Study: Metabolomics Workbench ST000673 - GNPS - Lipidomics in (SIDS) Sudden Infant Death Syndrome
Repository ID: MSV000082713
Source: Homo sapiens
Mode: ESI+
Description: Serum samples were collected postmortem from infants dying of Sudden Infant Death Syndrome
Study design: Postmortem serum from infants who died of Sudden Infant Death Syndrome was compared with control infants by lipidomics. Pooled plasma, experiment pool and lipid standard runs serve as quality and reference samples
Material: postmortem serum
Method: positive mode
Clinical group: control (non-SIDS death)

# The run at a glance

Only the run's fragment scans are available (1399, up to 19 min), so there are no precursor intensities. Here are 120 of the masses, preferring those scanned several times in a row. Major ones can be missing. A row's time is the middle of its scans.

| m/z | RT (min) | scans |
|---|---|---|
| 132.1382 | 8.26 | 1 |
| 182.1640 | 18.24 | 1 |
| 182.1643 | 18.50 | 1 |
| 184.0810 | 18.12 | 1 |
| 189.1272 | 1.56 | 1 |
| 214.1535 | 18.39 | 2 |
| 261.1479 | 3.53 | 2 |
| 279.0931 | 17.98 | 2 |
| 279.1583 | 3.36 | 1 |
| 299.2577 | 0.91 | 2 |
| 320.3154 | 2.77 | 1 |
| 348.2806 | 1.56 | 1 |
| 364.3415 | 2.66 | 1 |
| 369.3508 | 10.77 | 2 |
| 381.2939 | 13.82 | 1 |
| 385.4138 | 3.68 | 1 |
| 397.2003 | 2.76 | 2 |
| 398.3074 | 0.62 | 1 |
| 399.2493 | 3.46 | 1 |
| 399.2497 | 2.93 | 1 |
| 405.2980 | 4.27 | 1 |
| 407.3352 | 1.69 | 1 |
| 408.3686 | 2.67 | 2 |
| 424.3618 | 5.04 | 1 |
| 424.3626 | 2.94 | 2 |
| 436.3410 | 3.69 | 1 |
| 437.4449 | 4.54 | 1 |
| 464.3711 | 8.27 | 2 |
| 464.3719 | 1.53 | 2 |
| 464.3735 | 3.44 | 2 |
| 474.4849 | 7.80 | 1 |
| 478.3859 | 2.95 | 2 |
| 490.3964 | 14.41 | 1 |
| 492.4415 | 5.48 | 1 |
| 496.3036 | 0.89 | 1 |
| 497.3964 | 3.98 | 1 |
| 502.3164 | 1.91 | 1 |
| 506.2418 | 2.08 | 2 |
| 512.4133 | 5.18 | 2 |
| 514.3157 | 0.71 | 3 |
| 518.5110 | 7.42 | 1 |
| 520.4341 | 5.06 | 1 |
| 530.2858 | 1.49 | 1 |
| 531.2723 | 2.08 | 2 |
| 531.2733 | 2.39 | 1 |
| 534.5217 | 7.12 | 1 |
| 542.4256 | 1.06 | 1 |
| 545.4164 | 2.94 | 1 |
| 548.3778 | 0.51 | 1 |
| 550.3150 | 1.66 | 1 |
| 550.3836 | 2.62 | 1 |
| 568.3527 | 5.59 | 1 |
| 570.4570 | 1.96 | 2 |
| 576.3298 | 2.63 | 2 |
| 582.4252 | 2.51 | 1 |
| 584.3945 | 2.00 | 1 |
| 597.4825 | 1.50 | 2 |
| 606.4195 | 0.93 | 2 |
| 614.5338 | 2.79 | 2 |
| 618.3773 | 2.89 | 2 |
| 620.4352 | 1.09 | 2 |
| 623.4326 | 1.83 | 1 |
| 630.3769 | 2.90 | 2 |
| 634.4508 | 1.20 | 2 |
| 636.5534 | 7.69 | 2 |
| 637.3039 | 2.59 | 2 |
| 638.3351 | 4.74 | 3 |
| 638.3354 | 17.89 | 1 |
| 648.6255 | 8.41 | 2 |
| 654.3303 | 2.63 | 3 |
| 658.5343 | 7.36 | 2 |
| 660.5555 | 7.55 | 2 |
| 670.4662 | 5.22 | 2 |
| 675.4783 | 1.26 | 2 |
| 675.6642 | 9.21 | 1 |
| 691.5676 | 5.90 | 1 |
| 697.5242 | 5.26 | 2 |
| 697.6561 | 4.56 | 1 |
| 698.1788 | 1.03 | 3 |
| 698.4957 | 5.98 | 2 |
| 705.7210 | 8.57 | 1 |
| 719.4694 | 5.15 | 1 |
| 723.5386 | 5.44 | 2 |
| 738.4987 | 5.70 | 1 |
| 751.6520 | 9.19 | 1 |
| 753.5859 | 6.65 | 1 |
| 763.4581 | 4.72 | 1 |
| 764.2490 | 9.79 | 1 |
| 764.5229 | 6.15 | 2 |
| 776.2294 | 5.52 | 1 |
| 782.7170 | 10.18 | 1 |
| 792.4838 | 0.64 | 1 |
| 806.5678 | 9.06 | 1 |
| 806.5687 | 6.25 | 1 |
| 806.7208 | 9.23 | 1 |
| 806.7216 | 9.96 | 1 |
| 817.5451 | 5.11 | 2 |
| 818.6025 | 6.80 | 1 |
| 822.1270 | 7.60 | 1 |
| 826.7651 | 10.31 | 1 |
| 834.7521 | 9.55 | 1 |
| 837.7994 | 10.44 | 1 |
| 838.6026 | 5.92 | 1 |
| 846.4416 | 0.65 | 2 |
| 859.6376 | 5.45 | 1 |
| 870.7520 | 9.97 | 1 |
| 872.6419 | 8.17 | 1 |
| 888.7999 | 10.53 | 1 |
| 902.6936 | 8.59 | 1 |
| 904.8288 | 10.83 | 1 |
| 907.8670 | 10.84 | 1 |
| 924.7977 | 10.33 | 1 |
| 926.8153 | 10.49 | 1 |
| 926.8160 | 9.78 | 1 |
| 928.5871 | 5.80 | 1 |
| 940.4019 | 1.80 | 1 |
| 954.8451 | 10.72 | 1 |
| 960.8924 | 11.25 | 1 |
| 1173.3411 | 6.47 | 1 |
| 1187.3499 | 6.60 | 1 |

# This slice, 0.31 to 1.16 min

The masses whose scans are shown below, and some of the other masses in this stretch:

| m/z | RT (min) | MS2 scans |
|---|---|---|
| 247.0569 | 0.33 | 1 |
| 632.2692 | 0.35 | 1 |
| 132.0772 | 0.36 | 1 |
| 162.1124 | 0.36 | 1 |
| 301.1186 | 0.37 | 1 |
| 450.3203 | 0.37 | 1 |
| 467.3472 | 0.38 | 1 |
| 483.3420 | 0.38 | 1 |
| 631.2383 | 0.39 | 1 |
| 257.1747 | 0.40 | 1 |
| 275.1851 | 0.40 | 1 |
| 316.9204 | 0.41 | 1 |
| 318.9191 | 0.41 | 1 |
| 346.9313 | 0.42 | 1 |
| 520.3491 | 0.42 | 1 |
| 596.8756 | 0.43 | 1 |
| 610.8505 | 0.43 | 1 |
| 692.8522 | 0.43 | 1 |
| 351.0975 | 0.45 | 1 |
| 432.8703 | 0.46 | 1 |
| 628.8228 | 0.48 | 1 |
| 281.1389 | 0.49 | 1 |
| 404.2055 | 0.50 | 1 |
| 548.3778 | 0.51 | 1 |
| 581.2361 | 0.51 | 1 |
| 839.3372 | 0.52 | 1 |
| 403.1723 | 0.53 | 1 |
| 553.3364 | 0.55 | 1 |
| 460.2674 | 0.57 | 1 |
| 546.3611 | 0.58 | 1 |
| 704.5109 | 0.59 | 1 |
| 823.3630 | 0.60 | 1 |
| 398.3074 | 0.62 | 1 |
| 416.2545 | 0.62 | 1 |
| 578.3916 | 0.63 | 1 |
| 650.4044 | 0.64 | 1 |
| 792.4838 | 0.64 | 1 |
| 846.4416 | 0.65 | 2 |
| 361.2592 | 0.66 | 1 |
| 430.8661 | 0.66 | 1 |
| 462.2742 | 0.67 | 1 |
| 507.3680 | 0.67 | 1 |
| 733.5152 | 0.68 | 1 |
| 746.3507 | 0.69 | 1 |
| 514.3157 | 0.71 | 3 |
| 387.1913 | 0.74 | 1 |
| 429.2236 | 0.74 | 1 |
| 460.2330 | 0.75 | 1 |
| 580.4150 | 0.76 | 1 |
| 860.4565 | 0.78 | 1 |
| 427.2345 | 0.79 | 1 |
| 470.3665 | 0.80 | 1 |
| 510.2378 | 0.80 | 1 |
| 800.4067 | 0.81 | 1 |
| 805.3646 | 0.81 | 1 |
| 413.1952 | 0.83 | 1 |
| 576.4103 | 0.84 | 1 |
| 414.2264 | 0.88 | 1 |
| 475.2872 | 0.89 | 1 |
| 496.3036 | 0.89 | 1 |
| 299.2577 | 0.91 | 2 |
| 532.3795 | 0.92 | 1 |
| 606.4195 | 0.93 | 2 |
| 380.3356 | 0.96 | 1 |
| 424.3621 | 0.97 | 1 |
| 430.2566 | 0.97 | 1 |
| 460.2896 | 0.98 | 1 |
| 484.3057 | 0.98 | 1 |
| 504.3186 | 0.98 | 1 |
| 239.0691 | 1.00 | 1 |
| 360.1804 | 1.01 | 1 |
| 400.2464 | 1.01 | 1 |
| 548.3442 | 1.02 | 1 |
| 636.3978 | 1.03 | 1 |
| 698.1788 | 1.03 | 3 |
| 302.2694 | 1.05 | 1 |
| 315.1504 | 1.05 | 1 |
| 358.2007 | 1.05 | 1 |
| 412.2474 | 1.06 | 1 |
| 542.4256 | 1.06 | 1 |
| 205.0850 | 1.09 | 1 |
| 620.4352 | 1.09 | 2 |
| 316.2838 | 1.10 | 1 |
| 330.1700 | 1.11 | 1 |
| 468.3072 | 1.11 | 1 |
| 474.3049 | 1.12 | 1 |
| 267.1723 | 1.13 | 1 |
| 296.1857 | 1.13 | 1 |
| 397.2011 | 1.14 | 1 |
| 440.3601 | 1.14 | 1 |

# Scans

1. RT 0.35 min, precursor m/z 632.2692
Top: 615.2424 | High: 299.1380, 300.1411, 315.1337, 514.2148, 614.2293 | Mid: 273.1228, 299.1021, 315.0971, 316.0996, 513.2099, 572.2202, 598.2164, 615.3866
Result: Losses from the precursor: NH3 to 615.2424. Formula candidates: C35H40FN3O5P+, score 0.09. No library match.

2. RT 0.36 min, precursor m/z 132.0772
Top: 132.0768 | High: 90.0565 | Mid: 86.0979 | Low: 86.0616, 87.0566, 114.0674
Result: Ion formula C4H10N3O2+; adduct and structure open. A better scan would help confirm this.

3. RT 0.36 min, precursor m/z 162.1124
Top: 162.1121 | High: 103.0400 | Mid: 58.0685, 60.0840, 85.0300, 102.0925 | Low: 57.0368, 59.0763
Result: Ion formula C7H16NO3+; adduct and structure open. A better scan would help confirm this.

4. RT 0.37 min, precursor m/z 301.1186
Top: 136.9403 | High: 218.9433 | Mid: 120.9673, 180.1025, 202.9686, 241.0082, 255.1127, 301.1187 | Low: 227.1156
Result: Ion formula probably C16H17N2O4+. Possibly formed in the source. Much of the strong signal is not assigned to this ion.

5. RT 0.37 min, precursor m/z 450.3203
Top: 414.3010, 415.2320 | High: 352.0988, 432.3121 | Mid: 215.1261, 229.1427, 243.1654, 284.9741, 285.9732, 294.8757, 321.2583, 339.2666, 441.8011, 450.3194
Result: [M+H]+ of C26H43NO5; a weak lead is Glycoursodeoxycholic acid, CC(CCC(=O)NCC(=O)O)C1CCC2C3C(O)CC4CC(O)CCC4(C)C3CCC12C or something close to it. Estimated probability 0.61. Class: Steroids and steroid derivatives.
Peak formulas, by exact mass: m/z 215.1261 C11H19O4+; m/z 229.1427 C12H21O4+; m/z 321.2583 C24H33+; m/z 339.2666 C24H35O+; m/z 414.3010 C26H40NO3+ (2 H2O lost); m/z 432.3121 C26H42NO4+ (H2O lost); m/z 450.3194 C26H44NO5+ (precursor)

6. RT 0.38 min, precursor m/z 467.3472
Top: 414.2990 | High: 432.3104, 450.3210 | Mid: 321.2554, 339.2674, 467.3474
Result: Comes out with scan 5, and together they fit one molecule, C26H43NO5, as [M+H]+ there and [M+NH4]+ here. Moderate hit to Glycoursodeoxycholic acid, CC(CCC(=O)NCC(=O)O)C1CCC2C3C(O)CC4CC(O)CCC4(C)C3CCC12C; C26H43NO5 as [M+NH4]+. The formula is firmer than the structure. Class: Lipids and lipid-like molecules > Steroids and steroid derivatives.
Peak formulas, by exact mass: m/z 339.2674 C24H35O+; m/z 414.2990 C26H40NO3+ (2 H2O + NH3 lost); m/z 432.3104 C26H42NO4+ (H2O + NH3 lost); m/z 450.3210 C26H44NO5+ (NH3 lost); m/z 467.3474 C26H47N2O5+ (precursor)

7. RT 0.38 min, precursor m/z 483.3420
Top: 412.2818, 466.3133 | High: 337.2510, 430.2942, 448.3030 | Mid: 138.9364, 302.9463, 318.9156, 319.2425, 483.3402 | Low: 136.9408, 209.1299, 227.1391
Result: [M+NH4]+ of C26H43NO6; best candidate, uncertain: glycocholic acid, CC(CCC(=O)NCC(=O)O)C1CCC2C3C(O)CC4CC(O)CCC4(C)C3CC(O)C12C. Estimated probability 0.68. Class: Steroids and steroid derivatives.
Candidates for C26H43NO6 [M+NH4]+, with the chance of each: glycocholic acid, CC(CCC(=O)NCC(=O)O)C1CCC2C3C(O)CC4CC(O)CCC4(C)C3CC(O)C12C (0.68); glycohyocholic acid, CC(CCC(=O)NCC(=O)O)C1CCC2C3C(O)C(O)C4CC(O)CCC4(C)C3CCC12C (0.05); none of these (0.27)
Peak formulas, by exact mass: m/z 227.1391 C11H19N2O3+; m/z 319.2425 C24H31+; m/z 337.2510 C24H33O+; m/z 430.2942 C26H40NO4+ (2 H2O + NH3 lost); m/z 448.3030 C26H42NO5+ (H2O + NH3 lost); m/z 466.3133 C26H44NO6+ (NH3 lost); m/z 483.3402 C26H47N2O6+ (precursor)

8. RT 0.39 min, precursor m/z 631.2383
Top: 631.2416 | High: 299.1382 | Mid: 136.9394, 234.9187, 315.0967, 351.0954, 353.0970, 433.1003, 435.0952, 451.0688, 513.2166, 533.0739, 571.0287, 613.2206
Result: Ion formula probably C33H35N4O9+. Estimated probability 0.52.
Peak formulas, by exact mass: m/z 299.1382 C17H19N2O3+; m/z 315.0967 C16H15N2O5+; m/z 353.0970 C15H17N2O8+; m/z 435.0952 C21H15N4O7+ (C12H20O2 lost); m/z 513.2166 C31H31NO6+•; m/z 631.2416 C33H35N4O9+ (precursor)

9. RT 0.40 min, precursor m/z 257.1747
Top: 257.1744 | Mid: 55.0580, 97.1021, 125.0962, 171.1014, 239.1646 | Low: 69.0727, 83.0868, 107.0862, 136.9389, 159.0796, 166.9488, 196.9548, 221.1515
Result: Ion formula C14H25O4+; adduct and structure open. Estimated probability 0.90.
Candidates for C14H24O4 [M+H]+, with the chance of each: 3,3-dimethyl-1,5-dioxacyclotetradecane-6,14-dione, CC1(C)COC(=O)CCCCCCCC(=O)OC1 (0.26); 1,7-dioxacyclohexadecane-8,16-dione, O=C1CCCCCCCC(=O)OCCCCCO1 (0.13); none of these (0.61)
Peak formulas, by exact mass: m/z 97.1021 C7H13+ (C7H12O4 lost); m/z 107.0862 C8H11+ (C6H14O4 lost); m/z 125.0962 C8H13O+ (C6H12O3 lost); m/z 159.0796 C11H11O+; m/z 171.1014 C9H15O3+ (C5H10O lost); m/z 239.1646 C14H23O3+ (H2O lost); m/z 257.1744 C14H25O4+ (precursor)

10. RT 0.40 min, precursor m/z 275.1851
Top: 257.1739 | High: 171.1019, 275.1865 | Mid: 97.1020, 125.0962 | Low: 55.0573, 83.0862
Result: Ion C14H27O5+, likely [M+H]+ of C14H26O5; structure open. Estimated probability 0.99. Class: Hydroxy acids and derivatives.
Candidates for C14H26O5 [M+H]+, with the chance of each: neopentyl glycol azelate, CC(C)(CO)COC(=O)CCCCCCCC(=O)O (0.45); 9-(5-hydroxypentoxy)-9-oxononanoic acid, O=C(O)CCCCCCCC(=O)OCCCCCO (0.12); none of these (0.43)
Peak formulas, by exact mass: m/z 83.0862 C6H11+ (C8H16O5 lost); m/z 97.1020 C7H13+ (C7H14O5 lost); m/z 125.0962 C8H13O+ (C6H14O4 lost); m/z 171.1019 C9H15O3+ (C5H12O2 lost); m/z 257.1739 C14H25O4+ (H2O lost); m/z 275.1865 C14H27O5+ (precursor)

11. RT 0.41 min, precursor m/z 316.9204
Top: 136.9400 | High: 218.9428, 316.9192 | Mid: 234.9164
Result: Probably not a sample metabolite as such: salt cluster ion, C4H9O8PNaK2+. Estimated probability 0.97.

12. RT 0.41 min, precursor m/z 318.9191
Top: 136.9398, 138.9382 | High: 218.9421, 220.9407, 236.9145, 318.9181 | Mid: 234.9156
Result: Likely inorganic or metal-containing ion. Estimated probability 0.80.

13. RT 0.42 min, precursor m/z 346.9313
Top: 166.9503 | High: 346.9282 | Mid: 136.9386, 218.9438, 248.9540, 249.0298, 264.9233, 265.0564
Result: Likely inorganic or metal-containing ion. Estimated probability 0.80.

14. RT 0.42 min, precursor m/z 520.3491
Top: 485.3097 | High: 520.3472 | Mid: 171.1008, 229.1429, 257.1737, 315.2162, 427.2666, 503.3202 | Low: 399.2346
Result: Ion C26H50NO9+, likely [M+NH4]+ of C26H46O9; structure open. Estimated probability 0.97. Class: Hydroxy acids and derivatives.
Candidates for C26H46O9 [M+NH4]+, with the chance of each: O=C(O)CCCCCCCC(=O)OCCCCCOC(=O)CCCCCCCC(=O)OCCCO (in silico) (0.15); none of these (0.85)
Peak formulas, by exact mass: m/z 171.1008 C9H15O3+; m/z 229.1429 C12H21O4+; m/z 257.1737 C14H25O4+; m/z 315.2162 C17H31O5+; m/z 427.2666 C23H39O7+; m/z 485.3097 C26H45O8+ (H2O + NH3 lost); m/z 503.3202 C26H47O9+ (NH3 lost); m/z 520.3472 C26H50NO9+ (precursor)

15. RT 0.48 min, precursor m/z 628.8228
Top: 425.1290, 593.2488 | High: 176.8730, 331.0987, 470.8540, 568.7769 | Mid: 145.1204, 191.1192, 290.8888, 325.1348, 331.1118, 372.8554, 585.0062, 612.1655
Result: Likely inorganic or metal-containing ion. A better scan would help confirm this. Estimated probability 0.76.

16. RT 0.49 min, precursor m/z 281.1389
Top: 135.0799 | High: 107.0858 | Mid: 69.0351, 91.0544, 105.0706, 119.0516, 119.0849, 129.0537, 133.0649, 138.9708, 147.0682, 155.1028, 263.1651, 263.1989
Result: Ion formula C15H21O5+; adduct and structure open. Estimated probability 0.99.
Peak formulas, by exact mass: m/z 91.0544 C7H7+ (C8H14O5 lost); m/z 105.0706 C8H9+ (C7H12O5 lost); m/z 107.0858 C8H11+ (C7H10O5 lost); m/z 119.0849 C9H11+ (C6H10O5 lost); m/z 129.0537 C6H9O3+ (C9H12O2 lost); m/z 133.0649 C9H9O+ (C6H12O4 lost); m/z 135.0799 C9H11O+ (C6H10O4 lost)

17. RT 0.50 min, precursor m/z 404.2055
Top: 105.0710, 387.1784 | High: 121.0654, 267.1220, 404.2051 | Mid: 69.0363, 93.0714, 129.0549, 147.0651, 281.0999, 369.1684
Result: Ion C22H30NO6+, likely [M+NH4]+ of C22H26O6; structure open. Estimated probability 0.99.
Candidates for C22H26O6 [M+NH4]+, with the chance of each: Cc1ccc(C2OC3COC(c4ccc(C)cc4)OC3C(C(O)CO)O2)cc1 (0.47); Cc1cccc(C2OC3COC(c4cccc(C)c4)OC3C(C(O)CO)O2)c1 (0.06); Cc1ccccc1C1OC2COC(c3ccccc3C)OC2C(C(O)CO)O1 (0.05); Cc1ccc(C2OCC(C3OC(c4ccc(C)cc4)OC3C(O)CO)O2)cc1 (0.04); none of these (0.38)
Peak formulas, by exact mass: m/z 121.0654 C8H9O+; m/z 129.0549 C6H9O3+; m/z 147.0651 C6H11O4+; m/z 267.1220 C14H19O5+ (C8H11NO lost); m/z 281.0999 C14H17O6+ (C8H13N lost); m/z 369.1684 C22H25O5+ (H2O + NH3 lost); m/z 387.1784 C22H27O6+ (NH3 lost); m/z 404.2051 C22H30NO6+ (precursor)

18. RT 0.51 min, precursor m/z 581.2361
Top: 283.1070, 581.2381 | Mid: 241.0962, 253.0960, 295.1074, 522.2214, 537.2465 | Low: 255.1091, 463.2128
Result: Ion formula probably C33H33N4O6+. Estimated probability 0.56.
Peak formulas, by exact mass: m/z 241.0962 C14H13N2O2+; m/z 253.0960 C15H13N2O2+; m/z 255.1091 C10H15N4O4+; m/z 283.1070 C16H15N2O3+; m/z 295.1074 C17H15N2O3+; m/z 537.2465 C32H33N4O4+ (CO2 lost); m/z 581.2381 C33H33N4O6+ (precursor)

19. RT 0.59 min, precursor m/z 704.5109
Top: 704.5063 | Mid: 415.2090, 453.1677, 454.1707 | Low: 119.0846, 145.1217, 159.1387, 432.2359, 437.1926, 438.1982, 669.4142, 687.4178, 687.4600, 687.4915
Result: Low-mass fragments fit 159.1387 C9H19O2+. Formula: undetermined. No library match.

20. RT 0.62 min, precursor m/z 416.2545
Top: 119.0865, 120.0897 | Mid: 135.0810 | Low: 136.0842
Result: Low-mass fragments fit 135.0810 C9H11O+, 119.0865 C9H11+. Formula: undetermined. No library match.

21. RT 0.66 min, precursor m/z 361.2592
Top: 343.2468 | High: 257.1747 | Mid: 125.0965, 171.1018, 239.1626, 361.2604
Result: Ion C19H37O6+, likely [M+H]+ of C19H36O6; structure open. Estimated probability 0.97. Class: Fatty Acyls.
Candidates for C19H36O6 [M+H]+, with the chance of each: bis(5-hydroxypentyl) nonanedioate, O=C(CCCCCCCC(=O)OCCCCCO)OCCCCCO (0.18); none of these (0.82)
Peak formulas, by exact mass: m/z 125.0965 C8H13O+; m/z 171.1018 C9H15O3+ (C10H22O3 lost); m/z 257.1747 C14H25O4+ (C5H12O2 lost); m/z 343.2468 C19H35O5+ (H2O lost); m/z 361.2604 C19H37O6+ (precursor)

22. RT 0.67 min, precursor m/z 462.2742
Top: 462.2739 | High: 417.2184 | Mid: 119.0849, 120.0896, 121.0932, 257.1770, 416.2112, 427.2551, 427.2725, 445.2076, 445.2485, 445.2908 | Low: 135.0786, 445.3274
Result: Ion formula probably C28H36N3O3+. Estimated probability 0.78.
Peak formulas, by exact mass: m/z 119.0849 C9H11+; m/z 135.0786 C7H9N3+•; m/z 257.1770 C17H23NO+•; m/z 416.2112 C26H28N2O3+•; m/z 417.2184 C26H29N2O3+ (C2H7N lost); m/z 445.2485 C28H33N2O3+ (NH3 lost); m/z 462.2739 C28H36N3O3+ (precursor)

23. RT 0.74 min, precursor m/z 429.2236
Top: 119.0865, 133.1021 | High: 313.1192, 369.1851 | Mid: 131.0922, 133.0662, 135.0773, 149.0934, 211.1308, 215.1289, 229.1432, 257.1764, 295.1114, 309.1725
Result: Low-mass fragments fit 133.1021 C10H13+, 119.0865 C9H11+. Formula: undetermined. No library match.

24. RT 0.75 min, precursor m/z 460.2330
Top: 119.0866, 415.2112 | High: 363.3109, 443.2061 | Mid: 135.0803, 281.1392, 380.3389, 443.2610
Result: Ion C25H34NO7+, likely [M+NH4]+ of C25H30O7; structure open. Estimated probability 0.92.
Peak formulas, by exact mass: m/z 119.0866 C9H11+; m/z 135.0803 C9H11O+; m/z 281.1392 C15H21O5+ (C10H13NO2 lost); m/z 415.2112 C24H31O6+ (CH3NO lost); m/z 443.2061 C25H31O7+ (NH3 lost)

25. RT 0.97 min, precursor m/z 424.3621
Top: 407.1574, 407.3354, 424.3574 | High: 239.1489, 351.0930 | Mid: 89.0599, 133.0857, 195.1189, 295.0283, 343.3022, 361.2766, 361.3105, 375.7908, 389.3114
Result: Likely Laureth-5, CCCCCCCCCCCCOCCOCCOCCOCCOCCO or a close isomer (C22H46O6, [M+NH4]+). Estimated probability 0.77. Class: Organooxygen compounds.
Peak formulas, by exact mass: m/z 239.1489 C10H23O6+ (C12H27N lost); m/z 407.3354 C22H47O6+ (NH3 lost)

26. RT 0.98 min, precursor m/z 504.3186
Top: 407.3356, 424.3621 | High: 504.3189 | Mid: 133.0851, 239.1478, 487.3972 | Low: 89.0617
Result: Losses from the precursor: SO3 to 424.3621. Formula candidates: C26H50NO4S2+, score 0.10. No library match.

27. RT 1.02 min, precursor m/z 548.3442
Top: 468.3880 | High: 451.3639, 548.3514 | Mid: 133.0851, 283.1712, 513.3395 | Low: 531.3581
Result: Ion formula probably C24H54NO10S+.

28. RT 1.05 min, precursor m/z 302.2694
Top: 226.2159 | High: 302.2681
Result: Ion formula probably C17H36NO3+. Estimated probability 0.64.
Peak formulas, by exact mass: m/z 226.2159 C14H28NO+ (C3H8O2 lost); m/z 302.2681 C17H36NO3+ (precursor)

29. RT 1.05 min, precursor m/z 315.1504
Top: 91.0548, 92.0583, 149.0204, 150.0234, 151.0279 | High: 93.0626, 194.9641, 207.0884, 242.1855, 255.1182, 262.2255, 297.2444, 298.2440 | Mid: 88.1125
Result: Low-mass fragments fit 91.0548 C7H7+, 88.1125 C5H14N+. Possible markers: 91.0548 (benzyl or tropylium). Formula: undetermined. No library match.

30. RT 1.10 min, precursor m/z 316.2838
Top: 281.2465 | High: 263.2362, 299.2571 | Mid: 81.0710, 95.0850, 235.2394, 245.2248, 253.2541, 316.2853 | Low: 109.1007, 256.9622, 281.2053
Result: Ion C18H38NO3+, likely [M+NH4]+ of C18H34O3; structure open. Estimated probability 0.97. Class: Fatty Acyls.
Candidates for C18H34O3 [M+NH4]+, with the chance of each: 10-Oxooctadecanoic acid, CCCCCCCCC(=O)CCCCCCCCC(=O)O (0.19); FA 18:1+1O, CCCCCCCCC1OC1CCCCCCCC(=O)O (0.13); 9-Oxooctadecanoic acid, CCCCCCCCCC(=O)CCCCCCCC(=O)O (0.10); 8-oxo-octadecanoic acid, CCCCCCCCCCC(=O)CCCCCCC(=O)O (0.03); 12-Oxooctadecanoic acid, CCCCCCC(=O)CCCCCCCCCCC(=O)O (0.03); none of these (0.52)
Peak formulas, by exact mass: m/z 95.0850 C7H11+; m/z 109.1007 C8H13+; m/z 245.2248 C18H29+; m/z 253.2541 C17H33O+ (CH5NO2 lost); m/z 263.2362 C18H31O+ (2 H2O + NH3 lost); m/z 281.2465 C18H33O2+ (H2O + NH3 lost); m/z 299.2571 C18H35O3+ (NH3 lost); m/z 316.2853 C18H38NO3+ (precursor)

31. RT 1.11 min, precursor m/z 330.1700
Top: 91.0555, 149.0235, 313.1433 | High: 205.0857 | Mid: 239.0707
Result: [M+NH4]+ of C19H20O4: Benzyl butyl phthalate, CCCCOC(=O)c1ccccc1C(=O)OCc1ccccc1, or an isomer much like it. Estimated probability 0.99. Class: Benzene and substituted derivatives.
Peak formulas, by exact mass: m/z 149.0235 C8H5O3+ (C11H19NO lost); m/z 205.0857 C12H13O3+ (C7H11NO lost); m/z 313.1433 C19H21O4+ (NH3 lost)

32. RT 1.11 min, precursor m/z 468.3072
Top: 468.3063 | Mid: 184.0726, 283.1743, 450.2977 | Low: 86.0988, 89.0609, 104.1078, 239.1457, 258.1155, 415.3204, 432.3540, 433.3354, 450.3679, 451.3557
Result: [M+H]+ of LPC 14:0, C22H46NO7P (rule-based lipid annotation).
Peak formulas, by exact mass: m/z 104.1078 C5H14NO+; m/z 184.0726 C5H15NO4P+; m/z 450.2977 C22H45NO6P+ (H2O lost); m/z 468.3063 C22H47NO7P+ (precursor)

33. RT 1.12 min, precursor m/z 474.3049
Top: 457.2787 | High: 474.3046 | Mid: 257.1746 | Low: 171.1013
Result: The ion is best explained as C24H44NO8+.
Peak formulas, by exact mass: m/z 171.1013 C9H15O3+; m/z 257.1746 C14H25O4+; m/z 457.2787 C24H41O8+ (NH3 lost); m/z 474.3046 C24H44NO8+ (precursor)

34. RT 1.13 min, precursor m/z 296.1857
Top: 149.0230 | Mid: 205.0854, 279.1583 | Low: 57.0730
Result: [M+NH4]+ of C16H22O4: Dibutyl phthalate, CCCCOC(=O)c1ccccc1C(=O)OCCCC, or an isomer much like it. Estimated probability 0.90. Class: Benzene and substituted derivatives.
Peak formulas, by exact mass: m/z 149.0230 C8H5O3+; m/z 279.1583 C16H23O4+ (NH3 lost)

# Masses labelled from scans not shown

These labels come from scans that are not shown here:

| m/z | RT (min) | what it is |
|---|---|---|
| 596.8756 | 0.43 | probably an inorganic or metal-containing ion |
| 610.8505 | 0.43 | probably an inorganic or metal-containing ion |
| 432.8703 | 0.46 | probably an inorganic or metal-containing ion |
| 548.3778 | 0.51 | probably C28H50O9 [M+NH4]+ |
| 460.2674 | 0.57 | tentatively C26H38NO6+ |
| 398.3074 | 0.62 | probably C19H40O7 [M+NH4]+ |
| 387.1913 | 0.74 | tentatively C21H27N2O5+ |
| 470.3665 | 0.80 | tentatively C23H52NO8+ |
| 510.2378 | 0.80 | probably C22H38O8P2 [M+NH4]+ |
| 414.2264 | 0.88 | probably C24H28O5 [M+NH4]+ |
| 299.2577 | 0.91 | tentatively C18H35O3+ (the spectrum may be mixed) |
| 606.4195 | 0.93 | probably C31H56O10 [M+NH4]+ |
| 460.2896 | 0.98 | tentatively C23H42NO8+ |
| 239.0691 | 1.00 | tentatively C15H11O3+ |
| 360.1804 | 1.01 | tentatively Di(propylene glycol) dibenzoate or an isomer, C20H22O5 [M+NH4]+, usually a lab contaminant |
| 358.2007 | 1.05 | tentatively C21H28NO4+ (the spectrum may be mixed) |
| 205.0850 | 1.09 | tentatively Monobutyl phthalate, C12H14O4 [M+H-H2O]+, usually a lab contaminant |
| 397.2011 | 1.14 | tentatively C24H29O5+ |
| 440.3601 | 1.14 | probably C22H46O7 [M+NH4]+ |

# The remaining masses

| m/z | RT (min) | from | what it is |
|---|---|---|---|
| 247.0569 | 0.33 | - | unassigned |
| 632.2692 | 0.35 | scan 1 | unassigned |
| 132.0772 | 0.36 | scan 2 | probably C4H10N3O2+ |
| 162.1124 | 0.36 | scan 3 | probably C7H16NO3+ |
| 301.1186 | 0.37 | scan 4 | tentatively C16H17N2O4+ (the spectrum may be mixed) |
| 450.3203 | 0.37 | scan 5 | tentatively Glycoursodeoxycholic acid or an isomer, C26H43NO5 [M+H]+ |
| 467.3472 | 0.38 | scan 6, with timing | probably [M+NH4]+ of the molecule that gives 450.3203 (tentatively Glycoursodeoxycholic acid or an isomer) |
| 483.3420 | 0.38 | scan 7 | tentatively glycocholic acid, C26H43NO6 [M+NH4]+ |
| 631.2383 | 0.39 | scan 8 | tentatively C33H35N4O9+ |
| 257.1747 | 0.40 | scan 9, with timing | probably [M+H-H2O]+ of the molecule that gives 275.1851 (C14H26O5) |
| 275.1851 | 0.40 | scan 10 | probably C14H26O5 [M+H]+ |
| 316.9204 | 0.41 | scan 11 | probably a salt cluster ion |
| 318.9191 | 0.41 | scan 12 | probably an inorganic or metal-containing ion |
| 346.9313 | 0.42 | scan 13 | probably an inorganic or metal-containing ion |
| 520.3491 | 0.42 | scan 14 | probably C26H46O9 [M+NH4]+ |
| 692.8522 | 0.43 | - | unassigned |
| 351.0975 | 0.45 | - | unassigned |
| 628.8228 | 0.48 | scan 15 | probably an inorganic or metal-containing ion |
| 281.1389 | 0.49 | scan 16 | C15H21O5+ |
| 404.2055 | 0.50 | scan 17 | probably C22H26O6 [M+NH4]+ |
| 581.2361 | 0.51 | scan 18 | tentatively C33H33N4O6+ |
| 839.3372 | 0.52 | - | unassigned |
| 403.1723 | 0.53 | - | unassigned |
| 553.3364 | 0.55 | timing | probably [M+Na]+ of the molecule that gives 548.3778 (C28H50O9) |
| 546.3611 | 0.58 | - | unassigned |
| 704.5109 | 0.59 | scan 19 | unassigned |
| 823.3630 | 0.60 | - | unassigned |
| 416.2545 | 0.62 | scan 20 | unassigned |
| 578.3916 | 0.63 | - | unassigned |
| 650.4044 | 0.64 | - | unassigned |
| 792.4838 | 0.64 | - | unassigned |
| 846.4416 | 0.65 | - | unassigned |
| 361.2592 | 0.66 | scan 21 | probably C19H36O6 [M+H]+ |
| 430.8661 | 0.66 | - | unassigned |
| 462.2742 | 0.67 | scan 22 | tentatively C28H36N3O3+ |
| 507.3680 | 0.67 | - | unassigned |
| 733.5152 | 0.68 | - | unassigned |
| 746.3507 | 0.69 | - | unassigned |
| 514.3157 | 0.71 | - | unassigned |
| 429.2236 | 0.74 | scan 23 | unassigned |
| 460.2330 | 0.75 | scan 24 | probably C25H30O7 [M+NH4]+ |
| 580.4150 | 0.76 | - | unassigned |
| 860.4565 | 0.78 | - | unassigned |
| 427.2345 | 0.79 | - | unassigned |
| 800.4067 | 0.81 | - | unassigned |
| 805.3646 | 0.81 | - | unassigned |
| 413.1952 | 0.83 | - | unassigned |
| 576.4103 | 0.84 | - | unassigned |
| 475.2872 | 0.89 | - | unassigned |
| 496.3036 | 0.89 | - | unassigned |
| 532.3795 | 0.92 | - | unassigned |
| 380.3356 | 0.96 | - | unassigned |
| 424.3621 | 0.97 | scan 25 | likely Laureth-5 or an isomer, C22H46O6 [M+NH4]+, usually a lab contaminant |
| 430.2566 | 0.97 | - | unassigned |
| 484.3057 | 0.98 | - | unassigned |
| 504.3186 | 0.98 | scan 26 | unassigned |
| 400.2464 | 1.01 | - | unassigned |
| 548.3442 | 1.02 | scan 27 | tentatively C24H54NO10S+ |
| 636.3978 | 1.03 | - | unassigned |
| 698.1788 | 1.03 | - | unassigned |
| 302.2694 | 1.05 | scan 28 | tentatively C17H36NO3+ |
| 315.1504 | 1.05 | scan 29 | unassigned |
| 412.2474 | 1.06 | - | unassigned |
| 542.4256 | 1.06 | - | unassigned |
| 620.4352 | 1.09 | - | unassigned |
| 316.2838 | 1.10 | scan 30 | probably C18H34O3 [M+NH4]+ |
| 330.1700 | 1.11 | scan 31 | Benzyl butyl phthalate or an isomer, C19H20O4 [M+NH4]+, usually a lab contaminant |
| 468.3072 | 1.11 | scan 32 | LPC 14:0, C22H46NO7P [M+H]+ |
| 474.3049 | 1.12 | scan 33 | C24H44NO8+ |
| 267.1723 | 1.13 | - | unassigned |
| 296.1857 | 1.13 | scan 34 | Dibutyl phthalate or an isomer, C16H22O4 [M+NH4]+, usually a lab contaminant |

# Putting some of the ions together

- At 0.37 min, 2 masses probably come from one molecule, tentatively Glycoursodeoxycholic acid or an isomer (C26H43NO5): 450.3203 [M+H]+ and 467.3472 [M+NH4]+.
- At 0.40 min, 2 masses probably come from one molecule, C14H26O5: 275.1851 [M+H]+ and 257.1747 [M+H-H2O]+.
- At 0.51 min, 2 masses probably come from one molecule, C28H50O9: 548.3778 [M+NH4]+ and 553.3364 [M+Na]+.